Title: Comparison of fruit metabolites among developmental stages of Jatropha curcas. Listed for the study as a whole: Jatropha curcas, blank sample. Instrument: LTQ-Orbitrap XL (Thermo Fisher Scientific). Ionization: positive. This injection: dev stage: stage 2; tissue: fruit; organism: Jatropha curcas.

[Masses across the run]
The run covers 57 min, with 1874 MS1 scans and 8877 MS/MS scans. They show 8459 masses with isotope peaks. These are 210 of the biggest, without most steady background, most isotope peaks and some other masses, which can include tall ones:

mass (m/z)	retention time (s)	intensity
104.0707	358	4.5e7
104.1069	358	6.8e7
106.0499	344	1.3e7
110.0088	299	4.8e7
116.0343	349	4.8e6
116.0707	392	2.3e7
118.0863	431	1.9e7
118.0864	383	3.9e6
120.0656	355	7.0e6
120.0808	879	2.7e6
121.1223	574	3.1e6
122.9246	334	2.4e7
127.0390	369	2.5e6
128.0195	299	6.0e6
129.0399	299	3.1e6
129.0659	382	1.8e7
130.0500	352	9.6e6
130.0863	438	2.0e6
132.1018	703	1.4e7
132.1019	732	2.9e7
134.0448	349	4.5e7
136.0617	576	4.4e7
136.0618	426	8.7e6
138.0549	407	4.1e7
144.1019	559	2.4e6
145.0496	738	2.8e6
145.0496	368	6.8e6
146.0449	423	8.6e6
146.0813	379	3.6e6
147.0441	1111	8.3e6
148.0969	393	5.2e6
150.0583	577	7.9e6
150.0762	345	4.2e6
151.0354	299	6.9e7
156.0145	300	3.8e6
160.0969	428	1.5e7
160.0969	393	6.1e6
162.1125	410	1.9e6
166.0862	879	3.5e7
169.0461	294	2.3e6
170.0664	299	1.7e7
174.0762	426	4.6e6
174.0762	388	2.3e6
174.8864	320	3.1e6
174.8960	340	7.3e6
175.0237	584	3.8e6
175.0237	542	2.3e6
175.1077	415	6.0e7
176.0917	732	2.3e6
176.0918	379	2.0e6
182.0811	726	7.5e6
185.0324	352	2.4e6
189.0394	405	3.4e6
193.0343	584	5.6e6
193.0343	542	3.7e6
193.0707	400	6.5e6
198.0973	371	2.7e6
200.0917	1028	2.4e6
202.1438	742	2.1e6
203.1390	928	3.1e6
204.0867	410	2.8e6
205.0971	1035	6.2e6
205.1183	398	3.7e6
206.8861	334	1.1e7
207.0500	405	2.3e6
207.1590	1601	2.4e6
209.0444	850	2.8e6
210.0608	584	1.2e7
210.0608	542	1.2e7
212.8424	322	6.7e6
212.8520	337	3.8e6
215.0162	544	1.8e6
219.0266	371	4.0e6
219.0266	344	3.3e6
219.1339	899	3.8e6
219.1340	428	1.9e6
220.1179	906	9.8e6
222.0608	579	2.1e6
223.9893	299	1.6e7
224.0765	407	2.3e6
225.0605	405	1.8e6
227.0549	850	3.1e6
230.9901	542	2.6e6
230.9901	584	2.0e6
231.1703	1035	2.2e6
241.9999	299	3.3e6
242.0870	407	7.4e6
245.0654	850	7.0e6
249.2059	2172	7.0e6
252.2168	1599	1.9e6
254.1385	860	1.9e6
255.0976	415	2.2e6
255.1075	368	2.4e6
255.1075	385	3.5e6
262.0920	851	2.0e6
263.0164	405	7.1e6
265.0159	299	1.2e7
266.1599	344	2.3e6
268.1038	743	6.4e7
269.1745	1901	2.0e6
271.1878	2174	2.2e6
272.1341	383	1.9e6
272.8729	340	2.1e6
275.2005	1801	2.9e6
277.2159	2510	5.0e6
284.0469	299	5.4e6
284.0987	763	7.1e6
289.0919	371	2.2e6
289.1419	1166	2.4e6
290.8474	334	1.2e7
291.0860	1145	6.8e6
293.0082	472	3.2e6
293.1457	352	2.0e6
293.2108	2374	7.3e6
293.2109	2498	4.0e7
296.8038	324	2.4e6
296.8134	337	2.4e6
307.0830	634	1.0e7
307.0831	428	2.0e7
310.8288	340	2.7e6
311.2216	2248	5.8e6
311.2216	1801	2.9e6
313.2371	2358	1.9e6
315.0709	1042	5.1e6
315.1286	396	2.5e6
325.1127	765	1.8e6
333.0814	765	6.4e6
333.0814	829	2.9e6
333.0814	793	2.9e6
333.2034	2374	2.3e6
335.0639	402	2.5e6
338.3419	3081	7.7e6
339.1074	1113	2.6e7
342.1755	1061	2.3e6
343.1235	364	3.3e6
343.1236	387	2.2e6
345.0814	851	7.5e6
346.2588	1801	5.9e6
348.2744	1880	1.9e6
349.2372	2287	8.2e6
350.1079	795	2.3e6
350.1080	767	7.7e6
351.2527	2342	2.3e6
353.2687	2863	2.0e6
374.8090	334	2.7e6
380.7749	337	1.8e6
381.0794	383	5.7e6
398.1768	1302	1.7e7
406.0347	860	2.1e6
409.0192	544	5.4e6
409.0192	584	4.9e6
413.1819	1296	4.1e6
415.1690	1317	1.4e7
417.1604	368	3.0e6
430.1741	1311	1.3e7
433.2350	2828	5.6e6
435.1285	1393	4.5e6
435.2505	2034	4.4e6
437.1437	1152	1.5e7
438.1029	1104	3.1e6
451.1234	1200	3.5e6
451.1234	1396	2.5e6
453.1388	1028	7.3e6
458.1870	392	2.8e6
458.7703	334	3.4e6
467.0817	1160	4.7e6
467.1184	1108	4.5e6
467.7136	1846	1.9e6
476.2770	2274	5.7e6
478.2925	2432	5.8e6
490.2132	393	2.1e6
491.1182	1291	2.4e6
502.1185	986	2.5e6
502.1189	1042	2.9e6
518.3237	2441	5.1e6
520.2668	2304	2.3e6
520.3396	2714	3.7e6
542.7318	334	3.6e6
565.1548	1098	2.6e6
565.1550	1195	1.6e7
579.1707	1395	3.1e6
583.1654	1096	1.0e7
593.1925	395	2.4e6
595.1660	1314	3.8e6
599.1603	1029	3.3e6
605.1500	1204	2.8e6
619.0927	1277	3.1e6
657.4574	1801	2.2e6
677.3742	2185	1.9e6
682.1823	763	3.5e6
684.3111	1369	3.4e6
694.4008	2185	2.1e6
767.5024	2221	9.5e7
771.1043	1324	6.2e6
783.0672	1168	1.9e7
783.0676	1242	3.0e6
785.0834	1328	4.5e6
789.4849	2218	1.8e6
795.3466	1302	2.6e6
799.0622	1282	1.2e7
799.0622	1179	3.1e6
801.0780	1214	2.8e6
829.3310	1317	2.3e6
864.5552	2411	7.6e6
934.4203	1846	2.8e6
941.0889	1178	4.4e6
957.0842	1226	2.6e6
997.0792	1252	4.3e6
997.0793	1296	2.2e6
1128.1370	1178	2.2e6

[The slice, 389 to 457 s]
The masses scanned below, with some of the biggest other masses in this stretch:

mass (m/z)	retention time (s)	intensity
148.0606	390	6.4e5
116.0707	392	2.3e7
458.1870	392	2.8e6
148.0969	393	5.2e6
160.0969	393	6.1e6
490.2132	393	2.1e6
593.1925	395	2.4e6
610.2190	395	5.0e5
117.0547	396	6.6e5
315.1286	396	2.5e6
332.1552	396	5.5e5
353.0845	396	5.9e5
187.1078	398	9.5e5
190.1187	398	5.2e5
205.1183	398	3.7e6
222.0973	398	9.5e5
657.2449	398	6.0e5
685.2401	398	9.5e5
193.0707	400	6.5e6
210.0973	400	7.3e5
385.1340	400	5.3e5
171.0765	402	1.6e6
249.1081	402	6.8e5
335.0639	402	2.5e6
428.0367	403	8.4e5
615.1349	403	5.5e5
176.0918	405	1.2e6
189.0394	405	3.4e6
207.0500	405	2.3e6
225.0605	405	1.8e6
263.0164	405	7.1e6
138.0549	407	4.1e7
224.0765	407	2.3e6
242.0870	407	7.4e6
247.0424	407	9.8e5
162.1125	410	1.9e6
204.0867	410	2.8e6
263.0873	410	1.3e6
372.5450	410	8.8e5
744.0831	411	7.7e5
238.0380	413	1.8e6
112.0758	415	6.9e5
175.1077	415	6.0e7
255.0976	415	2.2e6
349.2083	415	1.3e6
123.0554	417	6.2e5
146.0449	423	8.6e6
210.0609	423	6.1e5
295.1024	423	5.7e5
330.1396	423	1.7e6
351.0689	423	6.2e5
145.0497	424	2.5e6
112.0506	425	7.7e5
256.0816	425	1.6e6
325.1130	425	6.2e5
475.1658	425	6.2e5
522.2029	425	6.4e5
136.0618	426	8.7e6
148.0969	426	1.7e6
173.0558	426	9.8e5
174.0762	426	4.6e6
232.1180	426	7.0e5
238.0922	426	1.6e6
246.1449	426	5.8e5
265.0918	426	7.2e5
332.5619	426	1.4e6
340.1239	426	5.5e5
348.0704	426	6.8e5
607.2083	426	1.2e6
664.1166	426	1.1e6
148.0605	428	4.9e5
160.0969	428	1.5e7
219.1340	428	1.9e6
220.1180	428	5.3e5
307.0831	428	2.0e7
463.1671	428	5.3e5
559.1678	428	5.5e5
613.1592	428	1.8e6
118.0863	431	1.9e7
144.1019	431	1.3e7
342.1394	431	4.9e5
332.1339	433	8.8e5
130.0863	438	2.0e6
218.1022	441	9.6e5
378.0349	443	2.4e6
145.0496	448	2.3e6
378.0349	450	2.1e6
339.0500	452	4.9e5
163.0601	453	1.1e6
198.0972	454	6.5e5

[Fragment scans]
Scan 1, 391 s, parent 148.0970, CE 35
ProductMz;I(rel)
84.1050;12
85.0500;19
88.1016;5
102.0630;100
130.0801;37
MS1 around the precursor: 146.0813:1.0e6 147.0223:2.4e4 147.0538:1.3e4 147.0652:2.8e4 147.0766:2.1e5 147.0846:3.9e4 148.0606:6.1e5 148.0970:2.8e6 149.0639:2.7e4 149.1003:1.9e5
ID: Best ion formula, uncertain: C6H14NO3+. Much of the strong signal is not assigned to this ion.

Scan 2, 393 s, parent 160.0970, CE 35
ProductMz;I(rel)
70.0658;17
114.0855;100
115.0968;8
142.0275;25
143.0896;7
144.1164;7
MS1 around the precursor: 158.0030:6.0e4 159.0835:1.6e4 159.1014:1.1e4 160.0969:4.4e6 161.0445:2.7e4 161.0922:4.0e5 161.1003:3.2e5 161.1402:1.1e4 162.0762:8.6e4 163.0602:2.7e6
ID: The ion is C7H14NO3+. A better scan would help confirm this. Much of the strong signal is not assigned to this ion.

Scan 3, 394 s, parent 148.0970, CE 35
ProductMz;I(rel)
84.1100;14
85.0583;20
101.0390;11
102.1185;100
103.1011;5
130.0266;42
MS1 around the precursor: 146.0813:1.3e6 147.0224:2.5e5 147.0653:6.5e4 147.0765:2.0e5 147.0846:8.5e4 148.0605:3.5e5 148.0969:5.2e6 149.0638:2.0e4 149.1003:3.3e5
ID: Best ion formula, uncertain: C6H14NO3+. Much of the strong signal is not assigned to this ion.

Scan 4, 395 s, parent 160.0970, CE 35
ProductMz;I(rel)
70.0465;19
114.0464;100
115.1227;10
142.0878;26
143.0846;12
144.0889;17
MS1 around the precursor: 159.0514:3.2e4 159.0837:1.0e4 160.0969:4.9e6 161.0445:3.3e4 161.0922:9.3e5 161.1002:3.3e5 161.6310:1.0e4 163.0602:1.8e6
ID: Best ion formula, uncertain: C7H14NO3+. A better scan would help confirm this. Much of the strong signal is not assigned to this ion.

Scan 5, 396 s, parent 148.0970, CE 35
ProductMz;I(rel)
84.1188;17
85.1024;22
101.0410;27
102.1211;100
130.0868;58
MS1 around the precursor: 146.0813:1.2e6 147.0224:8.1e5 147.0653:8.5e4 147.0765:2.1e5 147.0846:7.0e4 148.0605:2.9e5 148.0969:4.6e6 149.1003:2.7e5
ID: Best ion formula, uncertain: C6H14NO3+. Much of the strong signal is not assigned to this ion.

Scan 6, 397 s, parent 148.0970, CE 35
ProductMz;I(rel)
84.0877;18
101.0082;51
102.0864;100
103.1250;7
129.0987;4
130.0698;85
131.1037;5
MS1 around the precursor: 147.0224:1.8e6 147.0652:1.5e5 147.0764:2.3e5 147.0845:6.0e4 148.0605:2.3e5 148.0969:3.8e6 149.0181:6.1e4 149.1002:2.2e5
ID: Best ion formula, uncertain: C6H14NO3+. Much of the strong signal is not assigned to this ion.

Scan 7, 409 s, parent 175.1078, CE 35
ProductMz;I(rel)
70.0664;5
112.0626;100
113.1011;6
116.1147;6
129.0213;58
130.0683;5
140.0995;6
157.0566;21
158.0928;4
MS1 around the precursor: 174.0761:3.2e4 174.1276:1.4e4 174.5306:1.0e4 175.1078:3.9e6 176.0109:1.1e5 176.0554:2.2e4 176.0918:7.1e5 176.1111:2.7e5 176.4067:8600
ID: Best ion formula, uncertain: C7H15N2O3+. A better scan would help confirm this. (p = 0.76).
Candidates for C7H11NO3 [M+NH4]+, with the chance of each:
- 11% ethyl (3R)-4-cyano-3-hydroxybutanoate, CCOC(=O)CC(O)CC#N
- 89% other
Peaks:
- 70.0664 C4H8N+

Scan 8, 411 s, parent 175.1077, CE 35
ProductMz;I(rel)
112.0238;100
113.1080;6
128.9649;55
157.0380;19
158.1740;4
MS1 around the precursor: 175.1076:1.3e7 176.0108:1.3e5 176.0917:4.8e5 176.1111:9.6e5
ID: Best ion formula, uncertain: C7H15N2O3+. A better scan would help confirm this. Much of the strong signal is not assigned to this ion.

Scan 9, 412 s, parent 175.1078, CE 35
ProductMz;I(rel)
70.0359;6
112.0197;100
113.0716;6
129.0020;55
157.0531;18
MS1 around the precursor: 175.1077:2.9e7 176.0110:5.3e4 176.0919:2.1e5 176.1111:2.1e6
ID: Best ion formula, uncertain: C7H15N2O3+. A better scan would help confirm this. Much of the strong signal is not assigned to this ion.

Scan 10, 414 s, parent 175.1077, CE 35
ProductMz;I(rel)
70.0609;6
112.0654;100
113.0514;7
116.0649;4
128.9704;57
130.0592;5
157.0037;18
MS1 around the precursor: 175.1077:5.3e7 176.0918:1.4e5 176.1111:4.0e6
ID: Best ion formula, uncertain: C7H15N2O3+. A better scan would help confirm this. Much of the strong signal is not assigned to this ion.

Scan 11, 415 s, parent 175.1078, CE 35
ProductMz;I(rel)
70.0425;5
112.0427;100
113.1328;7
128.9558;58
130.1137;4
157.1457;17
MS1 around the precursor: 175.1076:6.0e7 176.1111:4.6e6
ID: Best ion formula, uncertain: C7H15N2O3+. A better scan would help confirm this. Much of the strong signal is not assigned to this ion.

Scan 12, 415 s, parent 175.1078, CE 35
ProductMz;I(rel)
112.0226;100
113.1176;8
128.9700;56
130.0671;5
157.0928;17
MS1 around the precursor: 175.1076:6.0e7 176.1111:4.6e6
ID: Best ion formula, uncertain: C7H15N2O3+. A better scan would help confirm this. Much of the strong signal is not assigned to this ion.

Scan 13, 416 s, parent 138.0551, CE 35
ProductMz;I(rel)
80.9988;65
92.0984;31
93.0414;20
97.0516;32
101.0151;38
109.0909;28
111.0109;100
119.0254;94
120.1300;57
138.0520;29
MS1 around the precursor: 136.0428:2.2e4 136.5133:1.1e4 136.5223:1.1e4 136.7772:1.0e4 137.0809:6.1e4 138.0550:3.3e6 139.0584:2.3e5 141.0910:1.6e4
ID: Best ion formula, uncertain: C7H8NO2+. A better scan would help confirm this. Much of the strong signal is not assigned to this ion.

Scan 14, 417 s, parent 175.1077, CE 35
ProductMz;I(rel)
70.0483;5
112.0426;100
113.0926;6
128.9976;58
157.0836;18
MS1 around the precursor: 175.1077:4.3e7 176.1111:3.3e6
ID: Best ion formula, uncertain: C7H15N2O3+. A better scan would help confirm this. Much of the strong signal is not assigned to this ion.

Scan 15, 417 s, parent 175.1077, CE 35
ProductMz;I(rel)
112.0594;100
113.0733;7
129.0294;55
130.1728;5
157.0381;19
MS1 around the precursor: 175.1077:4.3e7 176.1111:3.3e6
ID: Best ion formula, uncertain: C7H15N2O3+. A better scan would help confirm this. Much of the strong signal is not assigned to this ion.

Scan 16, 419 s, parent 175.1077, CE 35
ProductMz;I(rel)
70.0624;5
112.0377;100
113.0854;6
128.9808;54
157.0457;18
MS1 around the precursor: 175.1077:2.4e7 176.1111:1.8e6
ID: Best ion formula, uncertain: C7H15N2O3+. A better scan would help confirm this. Much of the strong signal is not assigned to this ion.

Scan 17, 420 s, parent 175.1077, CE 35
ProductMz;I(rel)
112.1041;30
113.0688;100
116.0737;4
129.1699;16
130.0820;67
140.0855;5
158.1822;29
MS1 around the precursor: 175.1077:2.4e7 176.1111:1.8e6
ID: Best ion formula, uncertain: C7H15N2O3+. A better scan would help confirm this. Much of the strong signal is not assigned to this ion.

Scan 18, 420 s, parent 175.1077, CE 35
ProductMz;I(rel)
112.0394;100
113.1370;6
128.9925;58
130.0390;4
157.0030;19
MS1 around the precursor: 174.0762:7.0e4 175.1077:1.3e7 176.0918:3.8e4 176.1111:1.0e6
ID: Best ion formula, uncertain: C7H15N2O3+. A better scan would help confirm this. (p = 0.76).
Candidates for C7H11NO3 [M+NH4]+, with the chance of each:
- 11% ethyl (3R)-4-cyano-3-hydroxybutanoate, CCOC(=O)CC(O)CC#N
- 89% other
Peaks:
- 112.0394 C5H6NO2+

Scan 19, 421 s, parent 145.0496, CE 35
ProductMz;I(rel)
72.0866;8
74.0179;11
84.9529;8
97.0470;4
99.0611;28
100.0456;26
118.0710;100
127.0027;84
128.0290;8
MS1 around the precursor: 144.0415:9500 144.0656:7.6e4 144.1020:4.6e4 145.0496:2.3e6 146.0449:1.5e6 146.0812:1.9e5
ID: Best ion formula, uncertain: C6H9O4+. A better scan would help confirm this. Much of the strong signal is not assigned to this ion.

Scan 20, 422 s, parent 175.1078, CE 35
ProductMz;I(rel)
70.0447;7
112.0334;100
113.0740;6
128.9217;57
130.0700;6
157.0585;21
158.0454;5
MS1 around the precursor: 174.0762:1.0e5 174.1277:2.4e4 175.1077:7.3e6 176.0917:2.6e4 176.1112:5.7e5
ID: Best ion formula, uncertain: C7H15N2O3+. A better scan would help confirm this. Much of the strong signal is not assigned to this ion.

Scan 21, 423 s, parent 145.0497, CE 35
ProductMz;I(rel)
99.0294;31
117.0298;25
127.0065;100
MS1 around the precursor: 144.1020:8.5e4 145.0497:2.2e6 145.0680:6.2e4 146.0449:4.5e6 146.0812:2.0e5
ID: Best ion formula, uncertain: C6H9O4+. A better scan would help confirm this. Much of the strong signal is not assigned to this ion.

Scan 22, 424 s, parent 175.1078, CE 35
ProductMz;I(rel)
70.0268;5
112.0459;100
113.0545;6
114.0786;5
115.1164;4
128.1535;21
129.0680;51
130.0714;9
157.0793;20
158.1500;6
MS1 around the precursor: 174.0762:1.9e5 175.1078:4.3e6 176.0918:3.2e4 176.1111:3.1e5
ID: Best ion formula, uncertain: C7H15N2O3+. A better scan would help confirm this. Much of the strong signal is not assigned to this ion.

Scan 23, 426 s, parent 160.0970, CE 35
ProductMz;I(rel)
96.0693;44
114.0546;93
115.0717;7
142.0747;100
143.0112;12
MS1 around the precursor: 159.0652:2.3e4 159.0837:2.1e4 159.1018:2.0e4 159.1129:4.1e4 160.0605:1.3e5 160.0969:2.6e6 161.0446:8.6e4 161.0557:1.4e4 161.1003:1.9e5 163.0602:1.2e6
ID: Best ion formula, uncertain: C7H14NO3+. A better scan would help confirm this. Much of the strong signal is not assigned to this ion.

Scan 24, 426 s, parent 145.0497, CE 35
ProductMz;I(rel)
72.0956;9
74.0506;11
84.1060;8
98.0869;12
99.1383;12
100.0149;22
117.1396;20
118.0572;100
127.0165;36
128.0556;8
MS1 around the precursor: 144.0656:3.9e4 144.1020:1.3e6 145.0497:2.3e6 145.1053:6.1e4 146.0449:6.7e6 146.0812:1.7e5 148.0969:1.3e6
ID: Best ion formula, uncertain: C6H9O4+. A better scan would help confirm this. Much of the strong signal is not assigned to this ion.

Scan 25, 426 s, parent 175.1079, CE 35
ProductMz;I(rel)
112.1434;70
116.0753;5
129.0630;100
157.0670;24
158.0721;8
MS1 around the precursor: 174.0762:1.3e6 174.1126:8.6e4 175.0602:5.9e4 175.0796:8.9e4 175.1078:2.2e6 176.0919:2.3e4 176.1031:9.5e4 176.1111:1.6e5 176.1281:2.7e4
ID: Best ion formula, uncertain: C7H15N2O3+. A better scan would help confirm this. Much of the strong signal is not assigned to this ion.

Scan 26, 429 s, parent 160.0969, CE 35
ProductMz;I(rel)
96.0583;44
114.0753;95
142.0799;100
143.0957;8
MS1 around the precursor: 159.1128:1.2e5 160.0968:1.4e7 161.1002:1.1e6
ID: Best ion formula, uncertain: C7H14NO3+. A better scan would help confirm this. Much of the strong signal is not assigned to this ion.

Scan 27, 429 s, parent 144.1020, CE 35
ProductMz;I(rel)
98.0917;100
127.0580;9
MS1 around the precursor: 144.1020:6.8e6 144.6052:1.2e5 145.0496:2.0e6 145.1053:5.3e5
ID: Best ion formula, uncertain: C7H14NO2+. Much of the strong signal is not assigned to this ion.

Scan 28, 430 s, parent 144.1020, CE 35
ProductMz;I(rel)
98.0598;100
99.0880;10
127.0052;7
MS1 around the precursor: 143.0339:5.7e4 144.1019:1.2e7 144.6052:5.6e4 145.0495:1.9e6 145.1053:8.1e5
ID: The ion is C7H14NO2+. (p = 0.97).
Peaks:
- 98.0598 C5H8NO+ (C2H6O lost)

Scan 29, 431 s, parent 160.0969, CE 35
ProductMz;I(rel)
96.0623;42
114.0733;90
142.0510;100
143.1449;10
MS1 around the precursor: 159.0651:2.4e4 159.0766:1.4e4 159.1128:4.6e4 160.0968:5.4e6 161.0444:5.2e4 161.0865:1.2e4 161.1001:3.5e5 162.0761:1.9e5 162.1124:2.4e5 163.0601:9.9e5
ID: Best ion formula, uncertain: C7H14NO3+. A better scan would help confirm this. Much of the strong signal is not assigned to this ion.

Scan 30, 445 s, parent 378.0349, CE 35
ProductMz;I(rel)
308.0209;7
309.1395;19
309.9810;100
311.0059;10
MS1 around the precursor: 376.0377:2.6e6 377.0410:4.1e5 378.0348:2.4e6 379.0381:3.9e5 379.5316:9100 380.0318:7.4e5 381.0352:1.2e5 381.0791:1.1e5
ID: Likely inorganic or metal-containing ion. A better scan would help confirm this. (p = 0.78)

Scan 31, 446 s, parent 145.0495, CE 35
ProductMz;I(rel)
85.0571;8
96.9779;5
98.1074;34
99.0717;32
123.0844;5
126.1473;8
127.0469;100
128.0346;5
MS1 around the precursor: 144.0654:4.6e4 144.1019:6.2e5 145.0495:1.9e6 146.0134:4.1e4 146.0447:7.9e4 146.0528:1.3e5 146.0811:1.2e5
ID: Best ion formula, uncertain: C6H9O4+. A better scan would help confirm this. Much of the strong signal is not assigned to this ion.

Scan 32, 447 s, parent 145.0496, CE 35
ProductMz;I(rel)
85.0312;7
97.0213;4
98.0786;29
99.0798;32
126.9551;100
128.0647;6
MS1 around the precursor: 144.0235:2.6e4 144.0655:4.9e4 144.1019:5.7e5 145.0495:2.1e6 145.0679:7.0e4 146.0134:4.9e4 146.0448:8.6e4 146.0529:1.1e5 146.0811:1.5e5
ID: Best ion formula, uncertain: C6H9O4+. A better scan would help confirm this. Much of the strong signal is not assigned to this ion.

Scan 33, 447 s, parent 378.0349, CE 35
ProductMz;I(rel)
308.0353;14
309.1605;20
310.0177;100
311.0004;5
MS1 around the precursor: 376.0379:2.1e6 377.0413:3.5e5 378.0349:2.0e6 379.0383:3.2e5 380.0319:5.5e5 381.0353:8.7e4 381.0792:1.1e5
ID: Likely inorganic or metal-containing ion. A better scan would help confirm this. (p = 0.78)

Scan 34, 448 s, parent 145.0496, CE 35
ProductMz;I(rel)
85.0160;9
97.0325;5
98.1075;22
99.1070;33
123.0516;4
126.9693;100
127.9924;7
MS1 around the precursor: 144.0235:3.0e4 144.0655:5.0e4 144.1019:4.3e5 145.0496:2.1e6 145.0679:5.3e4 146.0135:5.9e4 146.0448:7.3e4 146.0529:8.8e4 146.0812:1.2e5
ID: Best ion formula, uncertain: C6H9O4+. A better scan would help confirm this. Much of the strong signal is not assigned to this ion.

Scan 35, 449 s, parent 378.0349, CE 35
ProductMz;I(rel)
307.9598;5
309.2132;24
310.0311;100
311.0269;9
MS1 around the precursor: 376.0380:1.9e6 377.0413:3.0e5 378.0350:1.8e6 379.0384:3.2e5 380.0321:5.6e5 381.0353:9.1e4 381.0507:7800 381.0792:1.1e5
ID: Likely inorganic or metal-containing ion. A better scan would help confirm this. (p = 0.78)

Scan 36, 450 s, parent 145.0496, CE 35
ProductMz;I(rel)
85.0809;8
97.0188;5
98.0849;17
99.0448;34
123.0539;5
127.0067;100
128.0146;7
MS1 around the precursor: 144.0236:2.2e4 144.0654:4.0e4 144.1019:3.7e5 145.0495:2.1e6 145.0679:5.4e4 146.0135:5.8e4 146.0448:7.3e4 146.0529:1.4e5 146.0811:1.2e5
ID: The ion is C6H9O4+. Much of the strong signal is not assigned to this ion.

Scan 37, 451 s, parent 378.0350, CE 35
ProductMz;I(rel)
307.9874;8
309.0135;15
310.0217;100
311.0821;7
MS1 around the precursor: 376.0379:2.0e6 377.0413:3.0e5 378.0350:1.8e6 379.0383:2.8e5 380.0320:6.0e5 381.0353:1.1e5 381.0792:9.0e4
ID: Likely inorganic or metal-containing ion. A better scan would help confirm this. (p = 0.78)

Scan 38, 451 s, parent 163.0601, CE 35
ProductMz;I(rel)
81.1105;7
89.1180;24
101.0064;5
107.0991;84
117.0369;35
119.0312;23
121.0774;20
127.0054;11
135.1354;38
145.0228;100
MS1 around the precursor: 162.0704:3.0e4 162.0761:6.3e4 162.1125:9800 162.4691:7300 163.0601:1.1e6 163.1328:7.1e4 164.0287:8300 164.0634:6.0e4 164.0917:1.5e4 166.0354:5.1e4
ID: Best ion formula, uncertain: C6H11O5+. Another ion of the same compound would help confirm this. Much of the strong signal is not assigned to this ion.

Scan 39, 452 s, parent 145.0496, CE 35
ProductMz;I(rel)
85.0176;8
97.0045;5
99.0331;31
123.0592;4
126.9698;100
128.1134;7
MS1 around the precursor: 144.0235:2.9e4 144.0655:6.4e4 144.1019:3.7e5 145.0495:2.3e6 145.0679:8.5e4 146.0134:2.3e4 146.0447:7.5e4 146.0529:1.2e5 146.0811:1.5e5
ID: Best ion formula, uncertain: C6H9O4+. A better scan would help confirm this. Much of the strong signal is not assigned to this ion.

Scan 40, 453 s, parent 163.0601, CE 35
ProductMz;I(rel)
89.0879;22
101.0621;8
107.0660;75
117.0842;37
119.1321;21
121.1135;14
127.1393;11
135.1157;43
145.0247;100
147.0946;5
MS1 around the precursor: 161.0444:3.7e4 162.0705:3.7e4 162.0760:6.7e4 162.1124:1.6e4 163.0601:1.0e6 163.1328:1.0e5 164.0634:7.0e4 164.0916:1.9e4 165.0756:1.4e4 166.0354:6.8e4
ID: Best ion formula, uncertain: C6H11O5+. Another ion of the same compound would help confirm this. Much of the strong signal is not assigned to this ion.

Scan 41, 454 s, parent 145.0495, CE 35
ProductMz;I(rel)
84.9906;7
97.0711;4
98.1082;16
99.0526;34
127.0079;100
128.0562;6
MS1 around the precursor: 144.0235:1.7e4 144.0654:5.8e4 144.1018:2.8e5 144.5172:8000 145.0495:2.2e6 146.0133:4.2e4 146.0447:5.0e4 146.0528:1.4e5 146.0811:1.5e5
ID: Best ion formula, uncertain: C6H9O4+. A better scan would help confirm this. Much of the strong signal is not assigned to this ion.

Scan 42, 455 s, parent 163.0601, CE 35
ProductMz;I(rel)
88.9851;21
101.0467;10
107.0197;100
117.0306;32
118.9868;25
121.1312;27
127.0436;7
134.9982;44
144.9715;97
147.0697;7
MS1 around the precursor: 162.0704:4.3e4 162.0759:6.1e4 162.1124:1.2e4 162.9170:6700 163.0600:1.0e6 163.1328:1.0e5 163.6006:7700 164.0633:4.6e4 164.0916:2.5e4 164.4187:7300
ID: Best ion formula, uncertain: C6H11O5+. Another ion of the same compound would help confirm this. Much of the strong signal is not assigned to this ion.

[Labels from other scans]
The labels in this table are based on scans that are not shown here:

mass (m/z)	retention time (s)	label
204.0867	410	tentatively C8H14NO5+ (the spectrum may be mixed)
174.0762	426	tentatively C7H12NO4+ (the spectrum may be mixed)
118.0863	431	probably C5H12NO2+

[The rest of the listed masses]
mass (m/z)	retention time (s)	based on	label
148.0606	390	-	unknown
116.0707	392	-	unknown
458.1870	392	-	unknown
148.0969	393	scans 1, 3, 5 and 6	tentatively C6H14NO3+ (the spectrum may be mixed)
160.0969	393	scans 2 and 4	probably C7H14NO3+ (the spectrum may be mixed)
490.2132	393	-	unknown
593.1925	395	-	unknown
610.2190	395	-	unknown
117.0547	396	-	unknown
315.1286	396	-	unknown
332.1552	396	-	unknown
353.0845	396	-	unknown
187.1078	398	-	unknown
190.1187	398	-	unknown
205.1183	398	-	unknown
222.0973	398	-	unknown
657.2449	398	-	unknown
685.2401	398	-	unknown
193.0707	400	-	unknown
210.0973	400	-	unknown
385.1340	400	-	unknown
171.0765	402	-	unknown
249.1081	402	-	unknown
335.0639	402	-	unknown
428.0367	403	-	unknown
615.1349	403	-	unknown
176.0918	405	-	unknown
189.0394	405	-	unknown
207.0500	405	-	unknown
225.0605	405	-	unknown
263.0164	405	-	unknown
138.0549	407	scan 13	tentatively C7H8NO2+ (the spectrum may be mixed)
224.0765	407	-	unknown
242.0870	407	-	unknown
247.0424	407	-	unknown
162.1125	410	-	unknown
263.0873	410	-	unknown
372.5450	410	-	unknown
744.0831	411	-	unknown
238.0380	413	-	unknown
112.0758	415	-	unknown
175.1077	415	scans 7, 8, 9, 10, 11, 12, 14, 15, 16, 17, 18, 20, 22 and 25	tentatively C7H15N2O3+
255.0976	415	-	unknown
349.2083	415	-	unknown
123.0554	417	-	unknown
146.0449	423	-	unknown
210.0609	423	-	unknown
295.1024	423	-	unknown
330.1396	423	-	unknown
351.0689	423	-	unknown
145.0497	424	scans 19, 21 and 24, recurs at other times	tentatively C6H9O4+ (the spectrum may be mixed) (perhaps background, or a peak's tail)
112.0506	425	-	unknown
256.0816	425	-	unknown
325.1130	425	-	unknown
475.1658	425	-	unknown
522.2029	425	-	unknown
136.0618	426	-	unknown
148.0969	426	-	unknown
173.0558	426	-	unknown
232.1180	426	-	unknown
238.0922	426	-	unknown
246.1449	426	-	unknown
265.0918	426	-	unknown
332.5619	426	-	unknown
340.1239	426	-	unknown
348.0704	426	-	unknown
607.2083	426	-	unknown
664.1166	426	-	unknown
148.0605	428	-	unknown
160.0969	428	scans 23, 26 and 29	tentatively C7H14NO3+ (the spectrum may be mixed)
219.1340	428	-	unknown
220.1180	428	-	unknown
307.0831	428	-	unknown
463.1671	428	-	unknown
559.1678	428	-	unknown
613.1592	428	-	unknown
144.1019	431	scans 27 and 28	tentatively C7H14NO2+ (the spectrum may be mixed)
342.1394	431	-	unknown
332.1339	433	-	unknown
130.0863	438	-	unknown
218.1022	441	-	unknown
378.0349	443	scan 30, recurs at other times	probably an inorganic or metal-containing ion (perhaps background, or a peak's tail)
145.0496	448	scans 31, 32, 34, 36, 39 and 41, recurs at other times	tentatively C6H9O4+ (the spectrum may be mixed) (perhaps background, or a peak's tail)
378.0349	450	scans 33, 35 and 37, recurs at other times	probably an inorganic or metal-containing ion (perhaps background, or a peak's tail)
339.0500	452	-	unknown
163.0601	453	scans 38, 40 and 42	tentatively C6H11O5+ (the spectrum may be mixed)
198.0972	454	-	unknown